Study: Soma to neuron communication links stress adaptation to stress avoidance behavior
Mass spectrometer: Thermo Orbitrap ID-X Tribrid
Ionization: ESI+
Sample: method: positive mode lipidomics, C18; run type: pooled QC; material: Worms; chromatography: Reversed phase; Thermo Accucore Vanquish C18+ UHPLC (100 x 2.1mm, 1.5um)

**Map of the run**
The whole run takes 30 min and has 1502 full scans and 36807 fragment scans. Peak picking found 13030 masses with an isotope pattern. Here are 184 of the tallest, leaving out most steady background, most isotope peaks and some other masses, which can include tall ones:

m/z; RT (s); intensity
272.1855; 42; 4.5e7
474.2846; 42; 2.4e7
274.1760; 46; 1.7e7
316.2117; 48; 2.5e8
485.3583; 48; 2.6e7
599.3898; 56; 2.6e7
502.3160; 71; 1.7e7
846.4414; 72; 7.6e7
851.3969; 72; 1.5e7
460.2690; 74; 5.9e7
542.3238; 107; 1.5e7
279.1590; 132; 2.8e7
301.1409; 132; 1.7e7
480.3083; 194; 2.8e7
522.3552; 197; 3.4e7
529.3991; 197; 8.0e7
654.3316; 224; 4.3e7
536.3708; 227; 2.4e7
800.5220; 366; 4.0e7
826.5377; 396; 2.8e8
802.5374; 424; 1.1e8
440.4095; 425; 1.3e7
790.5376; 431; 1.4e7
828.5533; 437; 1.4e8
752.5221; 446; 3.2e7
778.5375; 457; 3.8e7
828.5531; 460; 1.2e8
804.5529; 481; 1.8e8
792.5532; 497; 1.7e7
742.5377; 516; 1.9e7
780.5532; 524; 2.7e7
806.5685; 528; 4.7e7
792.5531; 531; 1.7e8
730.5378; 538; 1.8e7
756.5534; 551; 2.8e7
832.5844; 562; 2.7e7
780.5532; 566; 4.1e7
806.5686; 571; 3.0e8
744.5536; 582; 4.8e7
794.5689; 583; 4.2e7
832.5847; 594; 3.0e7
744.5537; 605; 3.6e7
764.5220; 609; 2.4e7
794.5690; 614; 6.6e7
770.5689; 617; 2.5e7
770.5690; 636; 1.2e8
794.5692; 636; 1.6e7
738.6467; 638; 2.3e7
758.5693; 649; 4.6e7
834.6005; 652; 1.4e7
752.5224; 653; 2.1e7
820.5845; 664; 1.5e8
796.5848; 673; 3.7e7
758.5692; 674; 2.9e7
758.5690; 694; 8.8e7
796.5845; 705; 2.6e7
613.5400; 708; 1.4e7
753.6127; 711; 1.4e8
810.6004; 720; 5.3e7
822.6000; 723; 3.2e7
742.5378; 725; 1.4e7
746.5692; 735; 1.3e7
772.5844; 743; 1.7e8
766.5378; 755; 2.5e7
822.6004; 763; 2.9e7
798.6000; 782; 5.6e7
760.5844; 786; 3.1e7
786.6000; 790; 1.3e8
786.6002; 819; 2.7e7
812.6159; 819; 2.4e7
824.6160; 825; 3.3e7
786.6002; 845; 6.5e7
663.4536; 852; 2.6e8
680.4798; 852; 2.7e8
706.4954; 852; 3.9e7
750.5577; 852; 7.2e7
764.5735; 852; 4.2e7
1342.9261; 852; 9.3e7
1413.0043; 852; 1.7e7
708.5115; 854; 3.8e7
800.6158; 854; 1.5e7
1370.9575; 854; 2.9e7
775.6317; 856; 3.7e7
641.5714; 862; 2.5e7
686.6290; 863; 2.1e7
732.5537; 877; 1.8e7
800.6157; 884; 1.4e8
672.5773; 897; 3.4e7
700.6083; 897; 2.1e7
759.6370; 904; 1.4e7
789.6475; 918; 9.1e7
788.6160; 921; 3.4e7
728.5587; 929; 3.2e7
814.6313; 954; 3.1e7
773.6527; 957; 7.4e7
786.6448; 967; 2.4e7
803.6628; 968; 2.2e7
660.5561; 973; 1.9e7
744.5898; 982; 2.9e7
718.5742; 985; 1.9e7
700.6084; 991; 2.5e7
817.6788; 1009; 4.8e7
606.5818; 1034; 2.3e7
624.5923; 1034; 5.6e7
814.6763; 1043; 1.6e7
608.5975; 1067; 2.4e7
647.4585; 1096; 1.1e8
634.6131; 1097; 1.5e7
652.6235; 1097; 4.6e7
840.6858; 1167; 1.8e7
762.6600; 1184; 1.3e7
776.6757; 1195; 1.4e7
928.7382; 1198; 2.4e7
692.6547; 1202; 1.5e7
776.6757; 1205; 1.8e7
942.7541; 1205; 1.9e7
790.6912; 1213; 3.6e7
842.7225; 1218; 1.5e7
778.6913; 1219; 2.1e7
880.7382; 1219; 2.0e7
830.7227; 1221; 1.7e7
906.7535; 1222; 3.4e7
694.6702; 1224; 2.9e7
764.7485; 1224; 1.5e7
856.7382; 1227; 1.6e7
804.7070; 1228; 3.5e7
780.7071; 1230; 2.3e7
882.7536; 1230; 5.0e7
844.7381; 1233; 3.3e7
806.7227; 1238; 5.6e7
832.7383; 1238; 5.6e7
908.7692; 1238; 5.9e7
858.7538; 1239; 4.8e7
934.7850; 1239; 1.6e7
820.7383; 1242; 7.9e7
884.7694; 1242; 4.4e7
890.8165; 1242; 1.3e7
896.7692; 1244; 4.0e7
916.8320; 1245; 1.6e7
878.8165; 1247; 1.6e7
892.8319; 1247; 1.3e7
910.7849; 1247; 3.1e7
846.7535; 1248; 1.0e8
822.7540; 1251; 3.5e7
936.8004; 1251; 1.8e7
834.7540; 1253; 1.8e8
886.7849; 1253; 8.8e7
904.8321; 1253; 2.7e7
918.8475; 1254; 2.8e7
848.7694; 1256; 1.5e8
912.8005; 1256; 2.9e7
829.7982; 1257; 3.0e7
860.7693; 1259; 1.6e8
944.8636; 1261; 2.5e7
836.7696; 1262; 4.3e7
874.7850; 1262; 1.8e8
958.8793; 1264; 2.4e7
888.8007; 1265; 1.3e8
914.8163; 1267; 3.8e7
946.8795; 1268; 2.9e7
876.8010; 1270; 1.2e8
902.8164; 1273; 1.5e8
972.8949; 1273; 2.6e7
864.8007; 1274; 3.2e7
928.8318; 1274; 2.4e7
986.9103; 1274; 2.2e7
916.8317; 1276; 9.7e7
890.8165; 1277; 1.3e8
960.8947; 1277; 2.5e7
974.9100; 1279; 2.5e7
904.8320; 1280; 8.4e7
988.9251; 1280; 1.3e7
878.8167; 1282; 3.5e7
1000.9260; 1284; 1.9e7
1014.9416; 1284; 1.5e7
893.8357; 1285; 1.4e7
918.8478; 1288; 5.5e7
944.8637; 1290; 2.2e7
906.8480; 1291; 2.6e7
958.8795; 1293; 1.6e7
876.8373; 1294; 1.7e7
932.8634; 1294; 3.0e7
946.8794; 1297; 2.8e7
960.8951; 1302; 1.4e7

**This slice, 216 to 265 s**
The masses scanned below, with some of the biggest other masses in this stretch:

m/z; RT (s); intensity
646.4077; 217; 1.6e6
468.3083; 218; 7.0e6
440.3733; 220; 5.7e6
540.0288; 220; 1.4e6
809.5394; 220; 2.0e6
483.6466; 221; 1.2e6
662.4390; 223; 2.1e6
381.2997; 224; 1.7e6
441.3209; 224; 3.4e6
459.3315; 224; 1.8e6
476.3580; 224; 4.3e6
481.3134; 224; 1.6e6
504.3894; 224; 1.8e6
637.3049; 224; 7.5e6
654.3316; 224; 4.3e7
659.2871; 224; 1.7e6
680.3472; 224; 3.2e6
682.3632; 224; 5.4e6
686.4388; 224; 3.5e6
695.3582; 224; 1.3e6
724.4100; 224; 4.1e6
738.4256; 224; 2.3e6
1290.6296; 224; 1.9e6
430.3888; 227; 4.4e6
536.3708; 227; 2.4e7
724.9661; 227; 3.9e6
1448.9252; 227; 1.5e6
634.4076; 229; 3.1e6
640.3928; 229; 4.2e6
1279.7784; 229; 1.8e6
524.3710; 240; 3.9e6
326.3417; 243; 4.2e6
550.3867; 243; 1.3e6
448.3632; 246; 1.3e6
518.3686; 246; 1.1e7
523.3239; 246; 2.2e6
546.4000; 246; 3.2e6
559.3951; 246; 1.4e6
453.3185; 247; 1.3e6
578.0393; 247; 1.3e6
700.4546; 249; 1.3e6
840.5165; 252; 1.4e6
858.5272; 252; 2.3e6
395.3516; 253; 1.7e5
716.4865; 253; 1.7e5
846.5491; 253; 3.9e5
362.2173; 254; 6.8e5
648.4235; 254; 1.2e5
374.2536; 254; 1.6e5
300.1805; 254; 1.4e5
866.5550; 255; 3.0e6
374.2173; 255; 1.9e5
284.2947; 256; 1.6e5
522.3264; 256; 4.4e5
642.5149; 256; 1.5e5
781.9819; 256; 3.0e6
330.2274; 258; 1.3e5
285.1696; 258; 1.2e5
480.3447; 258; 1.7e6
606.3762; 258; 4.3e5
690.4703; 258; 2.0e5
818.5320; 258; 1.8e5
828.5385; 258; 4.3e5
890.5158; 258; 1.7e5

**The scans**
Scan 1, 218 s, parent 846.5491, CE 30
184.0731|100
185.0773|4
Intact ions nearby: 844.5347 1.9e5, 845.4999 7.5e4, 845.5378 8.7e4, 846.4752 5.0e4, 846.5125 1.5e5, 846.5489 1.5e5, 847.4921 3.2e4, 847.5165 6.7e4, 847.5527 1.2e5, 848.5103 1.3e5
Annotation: Best ion formula, uncertain: C44H81NO12P+. Confidence 0.81. The spectrum may be mixed.
Annotated peaks:
184.0731 = C5H15NO4P+

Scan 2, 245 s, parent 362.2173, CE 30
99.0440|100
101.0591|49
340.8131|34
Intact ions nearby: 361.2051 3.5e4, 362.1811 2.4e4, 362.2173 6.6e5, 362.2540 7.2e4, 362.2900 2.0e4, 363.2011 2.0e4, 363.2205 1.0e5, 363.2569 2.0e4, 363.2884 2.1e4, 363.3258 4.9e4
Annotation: Best ion formula, uncertain: C17H32NO7+. A better scan would help confirm this. Confidence 0.89.
Annotated peaks:
99.0440 = C5H7O2+
101.0591 = C5H9O2+
Candidates for C17H28O7 [M+NH4]+, with the chance of each:
[6-oxo-6-(2-prop-2-enoyloxyethoxy)hexyl] 6-hydroxyhexanoate, C=CC(=O)OCCOC(=O)CCCCCOC(=O)CCCCCO 0.39
something else 0.61

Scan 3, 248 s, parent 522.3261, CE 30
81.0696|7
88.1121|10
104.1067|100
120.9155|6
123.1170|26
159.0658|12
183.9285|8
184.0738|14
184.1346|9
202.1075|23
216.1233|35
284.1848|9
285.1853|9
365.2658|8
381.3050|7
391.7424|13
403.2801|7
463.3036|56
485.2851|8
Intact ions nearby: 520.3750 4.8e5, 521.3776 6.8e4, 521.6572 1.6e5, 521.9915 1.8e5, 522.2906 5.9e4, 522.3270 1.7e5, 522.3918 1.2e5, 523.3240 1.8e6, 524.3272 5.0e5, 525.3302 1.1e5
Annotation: Small ions: 159.0658 C8H7N4+, 123.1170 C9H15+, 104.1067 C5H14NO+, 88.1121 C5H14N+, 81.0696 C6H9+. Formula: undetermined. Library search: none. The spectrum may be mixed.

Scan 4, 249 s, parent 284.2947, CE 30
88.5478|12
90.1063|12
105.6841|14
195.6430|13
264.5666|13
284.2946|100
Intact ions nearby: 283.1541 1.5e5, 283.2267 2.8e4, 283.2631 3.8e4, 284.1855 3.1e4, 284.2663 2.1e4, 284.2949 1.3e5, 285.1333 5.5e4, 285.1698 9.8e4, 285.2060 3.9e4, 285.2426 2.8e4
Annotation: Best ion formula, uncertain: C18H38NO+. May be an in-source fragment.

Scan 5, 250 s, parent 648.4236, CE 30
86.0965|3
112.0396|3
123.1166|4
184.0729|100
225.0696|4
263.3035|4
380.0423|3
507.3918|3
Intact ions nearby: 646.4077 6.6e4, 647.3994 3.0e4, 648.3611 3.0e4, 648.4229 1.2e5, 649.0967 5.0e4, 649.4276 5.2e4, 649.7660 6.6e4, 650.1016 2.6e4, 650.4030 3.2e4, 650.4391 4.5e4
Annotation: Tentatively the lipid PS 27:0 (C33H64NO10P, [M+H-H2O]+). Confidence 0.67.
Annotated peaks:
184.0729 = C5H15NO4P+

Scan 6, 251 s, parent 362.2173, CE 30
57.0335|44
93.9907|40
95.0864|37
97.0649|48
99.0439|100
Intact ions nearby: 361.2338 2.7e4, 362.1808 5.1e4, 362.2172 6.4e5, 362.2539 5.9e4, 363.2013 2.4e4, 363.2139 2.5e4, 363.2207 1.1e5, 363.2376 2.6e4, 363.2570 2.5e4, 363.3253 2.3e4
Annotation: Likely formula C17H28O7 ([M+NH4]+, ion C17H32NO7+). Confidence 0.72.
Annotated peaks:
57.0335 = C3H5O+
97.0649 = C6H9O+
99.0439 = C5H7O2+
Candidates for C17H28O7 [M+NH4]+, with the chance of each:
[6-oxo-6-(2-prop-2-enoyloxyethoxy)hexyl] 6-hydroxyhexanoate, C=CC(=O)OCCOC(=O)CCCCCOC(=O)CCCCCO 0.48
something else 0.52

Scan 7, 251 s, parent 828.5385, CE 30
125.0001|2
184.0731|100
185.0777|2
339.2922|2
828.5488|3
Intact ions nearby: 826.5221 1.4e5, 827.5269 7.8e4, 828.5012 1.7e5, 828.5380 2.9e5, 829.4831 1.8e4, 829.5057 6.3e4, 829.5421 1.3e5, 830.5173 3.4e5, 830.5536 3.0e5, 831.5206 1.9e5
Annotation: Tentatively CCCCCC=CCC1C(=CC2OC2CCCC(=O)OC(COC(=O)CCCCCCCCCCCCCCC)COP(=O)([O-])OCC[N+](C)(C)C)C(=O)CC1O or a related isomer (C44H78NO11P, [M+H]+). Confidence 0.50. Likely class: Glycerophospholipids.
Annotated peaks:
184.0731 = C5H15NO4P+
Candidates for C44H78NO11P [M+H]+, with the chance of each:
CCCCCC=CCC1C(=CC2OC2CCCC(=O)OC(COC(=O)CCCCCCCCCCCCCCC)COP(=O)([O-])OCC[N+](C)(C)C)C(=O)CC1O 0.41
CCCCCCC=CCCCCCCCC(=O)OCC(COP(=O)([O-])OCC[N+](C)(C)C)OC(=O)CCCC=CCC1C(=O)CC(O)C1C=CC(O)CCCCC 0.03
something else 0.56

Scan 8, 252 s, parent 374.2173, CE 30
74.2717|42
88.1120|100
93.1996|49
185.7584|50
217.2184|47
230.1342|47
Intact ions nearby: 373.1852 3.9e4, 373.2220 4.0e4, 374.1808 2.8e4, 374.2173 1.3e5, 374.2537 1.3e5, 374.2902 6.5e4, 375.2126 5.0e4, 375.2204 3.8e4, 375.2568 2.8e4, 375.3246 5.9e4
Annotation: Best ion formula, uncertain: C18H32NO7+. This ion alone may not settle the call. The spectrum may be mixed.

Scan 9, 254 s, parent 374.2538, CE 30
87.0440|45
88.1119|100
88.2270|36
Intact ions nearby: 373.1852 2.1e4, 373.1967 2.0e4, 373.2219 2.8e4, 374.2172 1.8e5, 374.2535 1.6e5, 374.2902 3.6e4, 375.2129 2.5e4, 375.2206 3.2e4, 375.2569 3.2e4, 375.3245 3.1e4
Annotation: Best ion formula, uncertain: C19H36NO6+. A better scan would help confirm this. Confidence 0.87. The spectrum may be mixed.
Annotated peaks:
87.0440 = C4H7O2+
88.1119 = C5H14N+

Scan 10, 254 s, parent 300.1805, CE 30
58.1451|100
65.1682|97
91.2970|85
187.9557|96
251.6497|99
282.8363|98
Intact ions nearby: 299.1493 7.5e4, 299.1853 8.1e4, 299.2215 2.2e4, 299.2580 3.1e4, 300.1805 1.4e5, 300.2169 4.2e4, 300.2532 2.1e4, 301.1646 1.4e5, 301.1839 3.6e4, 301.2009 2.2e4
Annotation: Best ion formula, uncertain: C15H26NO5+. A better scan would help confirm this. Some main peaks are unassigned, so the spectrum may be mixed.

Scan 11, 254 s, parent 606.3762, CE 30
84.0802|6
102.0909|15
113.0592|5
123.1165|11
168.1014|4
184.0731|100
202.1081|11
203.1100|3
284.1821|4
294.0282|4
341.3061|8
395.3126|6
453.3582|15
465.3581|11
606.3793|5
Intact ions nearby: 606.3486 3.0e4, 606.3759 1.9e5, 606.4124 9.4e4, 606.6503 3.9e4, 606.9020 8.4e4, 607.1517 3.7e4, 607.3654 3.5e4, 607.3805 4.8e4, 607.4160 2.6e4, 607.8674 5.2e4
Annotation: Best ion formula, uncertain: C30H57NO9P+. This spectrum alone may not be enough to confirm it. Confidence 0.82. The spectrum may be mixed.
Annotated peaks:
84.0802 = C5H10N+
102.0909 = C5H12NO+
113.0592 = C6H9O2+
123.1165 = C9H15+
168.1014 = C9H14NO2+
184.0731 = C5H15NO4P+
606.3793 = precursor

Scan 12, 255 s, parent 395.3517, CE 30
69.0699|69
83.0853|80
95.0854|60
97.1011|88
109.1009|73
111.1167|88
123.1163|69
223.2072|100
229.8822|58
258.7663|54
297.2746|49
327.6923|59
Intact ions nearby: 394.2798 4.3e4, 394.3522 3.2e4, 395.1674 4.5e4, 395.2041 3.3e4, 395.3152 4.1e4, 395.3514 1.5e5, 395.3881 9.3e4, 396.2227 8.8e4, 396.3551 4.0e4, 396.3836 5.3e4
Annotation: Best ion formula, uncertain: C25H47O3+. Confidence 0.69. The spectrum may be mixed.
Annotated peaks:
69.0699 = C5H9+
83.0853 = C6H11+
95.0854 = C7H11+
97.1011 = C7H13+
109.1009 = C8H13+
111.1167 = C8H15+
123.1163 = C9H15+

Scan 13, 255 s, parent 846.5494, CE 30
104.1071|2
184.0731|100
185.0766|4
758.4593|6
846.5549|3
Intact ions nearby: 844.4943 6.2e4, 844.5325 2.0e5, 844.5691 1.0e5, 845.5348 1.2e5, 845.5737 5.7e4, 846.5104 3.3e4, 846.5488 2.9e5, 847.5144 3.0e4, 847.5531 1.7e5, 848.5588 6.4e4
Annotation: Best ion formula, uncertain: C44H81NO12P+. Confidence 0.81.
Annotated peaks:
184.0731 = C5H15NO4P+
758.4593 = C39H69NO11P+ loss of C5H12O
846.5549 = precursor

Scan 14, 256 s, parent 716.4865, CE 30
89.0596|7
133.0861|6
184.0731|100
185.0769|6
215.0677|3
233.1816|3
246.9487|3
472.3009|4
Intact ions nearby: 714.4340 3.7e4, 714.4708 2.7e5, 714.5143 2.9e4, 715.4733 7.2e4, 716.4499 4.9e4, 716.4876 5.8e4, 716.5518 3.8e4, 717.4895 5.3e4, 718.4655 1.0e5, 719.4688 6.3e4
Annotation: Small ions: 133.0861 C6H13O3+, 89.0596 C4H9O2+. Formula: undetermined. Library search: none. The spectrum may be mixed.

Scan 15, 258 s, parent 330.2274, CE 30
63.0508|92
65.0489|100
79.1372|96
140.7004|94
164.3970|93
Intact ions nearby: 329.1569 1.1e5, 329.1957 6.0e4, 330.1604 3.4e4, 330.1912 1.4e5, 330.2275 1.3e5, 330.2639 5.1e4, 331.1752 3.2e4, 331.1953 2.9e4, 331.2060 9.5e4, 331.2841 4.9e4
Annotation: The ion is C17H32NO5+. A better scan would help confirm this. Some main peaks are unassigned, so the spectrum may be mixed. The spectrum may be mixed.

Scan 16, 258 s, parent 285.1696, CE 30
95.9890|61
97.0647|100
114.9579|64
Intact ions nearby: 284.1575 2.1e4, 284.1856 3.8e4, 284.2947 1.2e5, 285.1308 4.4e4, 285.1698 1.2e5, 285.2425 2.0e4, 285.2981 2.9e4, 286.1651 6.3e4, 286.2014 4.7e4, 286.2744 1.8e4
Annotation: Best ion formula, uncertain: C15H25O5+. This ion alone may not settle the call.

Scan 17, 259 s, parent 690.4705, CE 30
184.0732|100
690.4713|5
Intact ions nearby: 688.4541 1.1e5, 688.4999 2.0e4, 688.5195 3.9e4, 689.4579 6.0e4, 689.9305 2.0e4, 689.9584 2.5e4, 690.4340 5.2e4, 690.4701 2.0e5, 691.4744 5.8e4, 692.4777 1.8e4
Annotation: Probably PS 30:0, C36H70NO10P, as [M+H-H2O]+. Confidence 0.72.
Annotated peaks:
184.0732 = C5H15NO4P+
690.4713 = precursor

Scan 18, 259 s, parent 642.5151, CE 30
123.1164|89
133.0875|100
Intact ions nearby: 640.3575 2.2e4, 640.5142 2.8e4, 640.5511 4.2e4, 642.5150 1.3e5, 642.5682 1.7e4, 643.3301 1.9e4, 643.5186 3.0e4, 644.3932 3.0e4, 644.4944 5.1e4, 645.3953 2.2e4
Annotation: Best ion formula, uncertain: C33H72NO10+. A better scan would help confirm this. Confidence 0.70.
Annotated peaks:
123.1164 = C9H15+

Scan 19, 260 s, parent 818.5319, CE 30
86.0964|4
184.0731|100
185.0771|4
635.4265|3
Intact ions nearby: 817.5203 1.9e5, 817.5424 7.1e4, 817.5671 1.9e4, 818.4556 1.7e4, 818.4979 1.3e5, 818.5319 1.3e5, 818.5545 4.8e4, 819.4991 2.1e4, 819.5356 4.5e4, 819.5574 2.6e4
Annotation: [M+H]+ of PC 38:8;O, C46H76NO9P. Confidence 0.94.
Annotated peaks:
86.0964 = C5H12N+
184.0731 = C5H15NO4P+

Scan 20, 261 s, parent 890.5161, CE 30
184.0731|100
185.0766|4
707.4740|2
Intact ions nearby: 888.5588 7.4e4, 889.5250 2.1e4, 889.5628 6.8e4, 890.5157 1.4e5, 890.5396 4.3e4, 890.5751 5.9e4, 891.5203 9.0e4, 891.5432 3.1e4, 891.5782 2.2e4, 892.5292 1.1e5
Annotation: Best ion formula, uncertain: C46H78NNaO12P+. This ion alone may not settle the call. Confidence 0.57.

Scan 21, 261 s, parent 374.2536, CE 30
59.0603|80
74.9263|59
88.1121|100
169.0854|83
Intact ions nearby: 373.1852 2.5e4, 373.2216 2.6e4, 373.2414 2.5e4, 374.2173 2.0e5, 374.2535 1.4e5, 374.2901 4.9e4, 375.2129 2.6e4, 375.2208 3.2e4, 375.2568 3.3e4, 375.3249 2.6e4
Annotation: Best ion formula, uncertain: C19H36NO6+. A better scan would help confirm this. Confidence 0.87. The spectrum may be mixed.
Annotated peaks:
88.1121 = C5H14N+
169.0854 = C9H13O3+

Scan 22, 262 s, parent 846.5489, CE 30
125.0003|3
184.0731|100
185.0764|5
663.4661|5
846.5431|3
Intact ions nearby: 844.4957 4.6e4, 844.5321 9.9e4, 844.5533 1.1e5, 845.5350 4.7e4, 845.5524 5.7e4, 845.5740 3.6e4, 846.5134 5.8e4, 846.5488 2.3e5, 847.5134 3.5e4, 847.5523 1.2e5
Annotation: Best ion formula, uncertain: C44H81NO12P+. Confidence 0.81.
Annotated peaks:
184.0731 = C5H15NO4P+
846.5431 = precursor

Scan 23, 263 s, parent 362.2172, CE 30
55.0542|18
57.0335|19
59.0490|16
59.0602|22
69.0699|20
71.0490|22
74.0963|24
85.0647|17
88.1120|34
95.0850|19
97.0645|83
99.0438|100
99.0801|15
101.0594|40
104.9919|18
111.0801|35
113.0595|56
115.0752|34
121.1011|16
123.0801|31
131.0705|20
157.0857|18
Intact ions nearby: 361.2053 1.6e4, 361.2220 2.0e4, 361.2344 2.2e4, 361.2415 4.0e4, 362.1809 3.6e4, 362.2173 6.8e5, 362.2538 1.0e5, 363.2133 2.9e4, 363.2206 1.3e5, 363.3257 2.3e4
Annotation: The ion is C17H32NO7+. Confidence 0.98.
Annotated peaks:
55.0542 = C4H7+
57.0335 = C3H5O+
59.0490 = C3H7O+
69.0699 = C5H9+
71.0490 = C4H7O+
85.0647 = C5H9O+
95.0850 = C7H11+
97.0645 = C6H9O+
99.0438 = C5H7O2+
99.0801 = C6H11O+
101.0594 = C5H9O2+
111.0801 = C7H11O+
113.0595 = C6H9O2+
115.0752 = C6H11O2+
121.1011 = C9H13+
123.0801 = C8H11O+
131.0705 = C6H11O3+
157.0857 = C8H13O3+

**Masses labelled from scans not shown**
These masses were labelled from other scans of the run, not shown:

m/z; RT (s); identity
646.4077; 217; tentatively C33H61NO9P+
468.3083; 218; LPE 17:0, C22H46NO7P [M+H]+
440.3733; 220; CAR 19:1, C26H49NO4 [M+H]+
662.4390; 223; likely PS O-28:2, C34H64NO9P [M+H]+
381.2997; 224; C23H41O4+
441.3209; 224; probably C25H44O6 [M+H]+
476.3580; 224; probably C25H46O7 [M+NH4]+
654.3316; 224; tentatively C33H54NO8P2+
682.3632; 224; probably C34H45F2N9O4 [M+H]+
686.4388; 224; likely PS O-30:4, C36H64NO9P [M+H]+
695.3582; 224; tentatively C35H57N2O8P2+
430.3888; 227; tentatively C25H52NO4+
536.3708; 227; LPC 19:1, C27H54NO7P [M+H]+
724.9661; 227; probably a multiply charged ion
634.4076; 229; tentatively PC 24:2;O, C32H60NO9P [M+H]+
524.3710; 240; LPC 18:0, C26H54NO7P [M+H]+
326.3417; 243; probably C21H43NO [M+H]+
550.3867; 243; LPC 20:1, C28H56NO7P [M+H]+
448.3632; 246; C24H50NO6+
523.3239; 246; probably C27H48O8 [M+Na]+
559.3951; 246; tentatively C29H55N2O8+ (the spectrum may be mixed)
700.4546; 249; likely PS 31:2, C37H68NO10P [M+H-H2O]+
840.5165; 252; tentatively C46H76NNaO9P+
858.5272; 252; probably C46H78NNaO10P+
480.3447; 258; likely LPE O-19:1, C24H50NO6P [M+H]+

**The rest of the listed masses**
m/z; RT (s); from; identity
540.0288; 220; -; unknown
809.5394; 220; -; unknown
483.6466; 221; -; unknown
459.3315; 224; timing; probably [M+H]+ of the molecule that gives 476.3580 (C25H46O7)
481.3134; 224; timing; probably [M+Na]+ of the molecule that gives 476.3580 (C25H46O7)
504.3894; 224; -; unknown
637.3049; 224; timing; probably [M+H]+ of the molecule that gives 654.3316 (tentatively C33H50O8P2)
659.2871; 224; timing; probably [M+Na]+ of the molecule that gives 654.3316 (tentatively C33H50O8P2)
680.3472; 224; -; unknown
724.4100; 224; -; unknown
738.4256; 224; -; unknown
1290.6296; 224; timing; probably [2M+NH4]+ of the molecule that gives 654.3316 (tentatively C33H50O8P2)
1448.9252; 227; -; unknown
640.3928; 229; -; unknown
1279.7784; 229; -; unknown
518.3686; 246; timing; probably [M+NH4]+ of the molecule that gives 523.3239 (C27H48O8)
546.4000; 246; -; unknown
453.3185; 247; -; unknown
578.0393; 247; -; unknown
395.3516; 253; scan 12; tentatively C25H47O3+ (the spectrum may be mixed)
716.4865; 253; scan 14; unknown
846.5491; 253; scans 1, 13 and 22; tentatively C44H81NO12P+ (the spectrum may be mixed)
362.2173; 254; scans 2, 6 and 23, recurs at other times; probably C17H28O7 [M+NH4]+ (perhaps background, or a peak's tail)
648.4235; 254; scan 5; tentatively PS 27:0, C33H64NO10P [M+H-H2O]+
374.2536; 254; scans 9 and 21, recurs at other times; tentatively C19H36NO6+ (the spectrum may be mixed) (perhaps background, or a peak's tail)
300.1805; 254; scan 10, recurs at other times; tentatively C15H26NO5+ (the spectrum may be mixed) (perhaps background, or a peak's tail)
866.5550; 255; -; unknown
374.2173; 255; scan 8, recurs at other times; tentatively C18H32NO7+ (the spectrum may be mixed) (perhaps background, or a peak's tail)
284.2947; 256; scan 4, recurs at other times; tentatively C18H38NO+ (perhaps background, or a peak's tail)
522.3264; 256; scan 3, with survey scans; probably an isotope peak of 521.6570
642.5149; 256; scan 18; tentatively C33H72NO10+
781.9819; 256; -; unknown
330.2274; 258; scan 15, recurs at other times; probably C17H32NO5+ (the spectrum may be mixed) (perhaps background, or a peak's tail)
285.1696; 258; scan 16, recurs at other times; tentatively C15H25O5+ (perhaps background, or a peak's tail)
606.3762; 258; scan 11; tentatively C30H57NO9P+ (the spectrum may be mixed)
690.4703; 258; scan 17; likely PS 30:0, C36H70NO10P [M+H-H2O]+
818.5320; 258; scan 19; PC 38:8;O, C46H76NO9P [M+H]+
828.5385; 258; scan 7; tentatively CCCCCC=CCC1C(=CC2OC2CCCC(=O)OC(COC(=O)CCCCCCCCCCCCCCC)COP(=O)([O-])OCC[N+](C)(C)C)C(=O)CC1O or an isomer, C44H78NO11P [M+H]+
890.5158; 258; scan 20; tentatively C46H78NNaO12P+

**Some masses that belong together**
- At 224 s, 3 masses probably come from one molecule, C25H46O7: 476.3580 [M+NH4]+, 459.3315 [M+H]+ and 481.3134 [M+Na]+.
- At 224 s, 4 masses probably come from one molecule, C33H50O8P2: 654.3316 [M+NH4]+, 637.3049 [M+H]+, 659.2871 [M+Na]+ and 1290.6296 [2M+NH4]+.
- At 246 s, 2 masses probably come from one molecule, C27H48O8: 523.3239 [M+Na]+ and 518.3686 [M+NH4]+.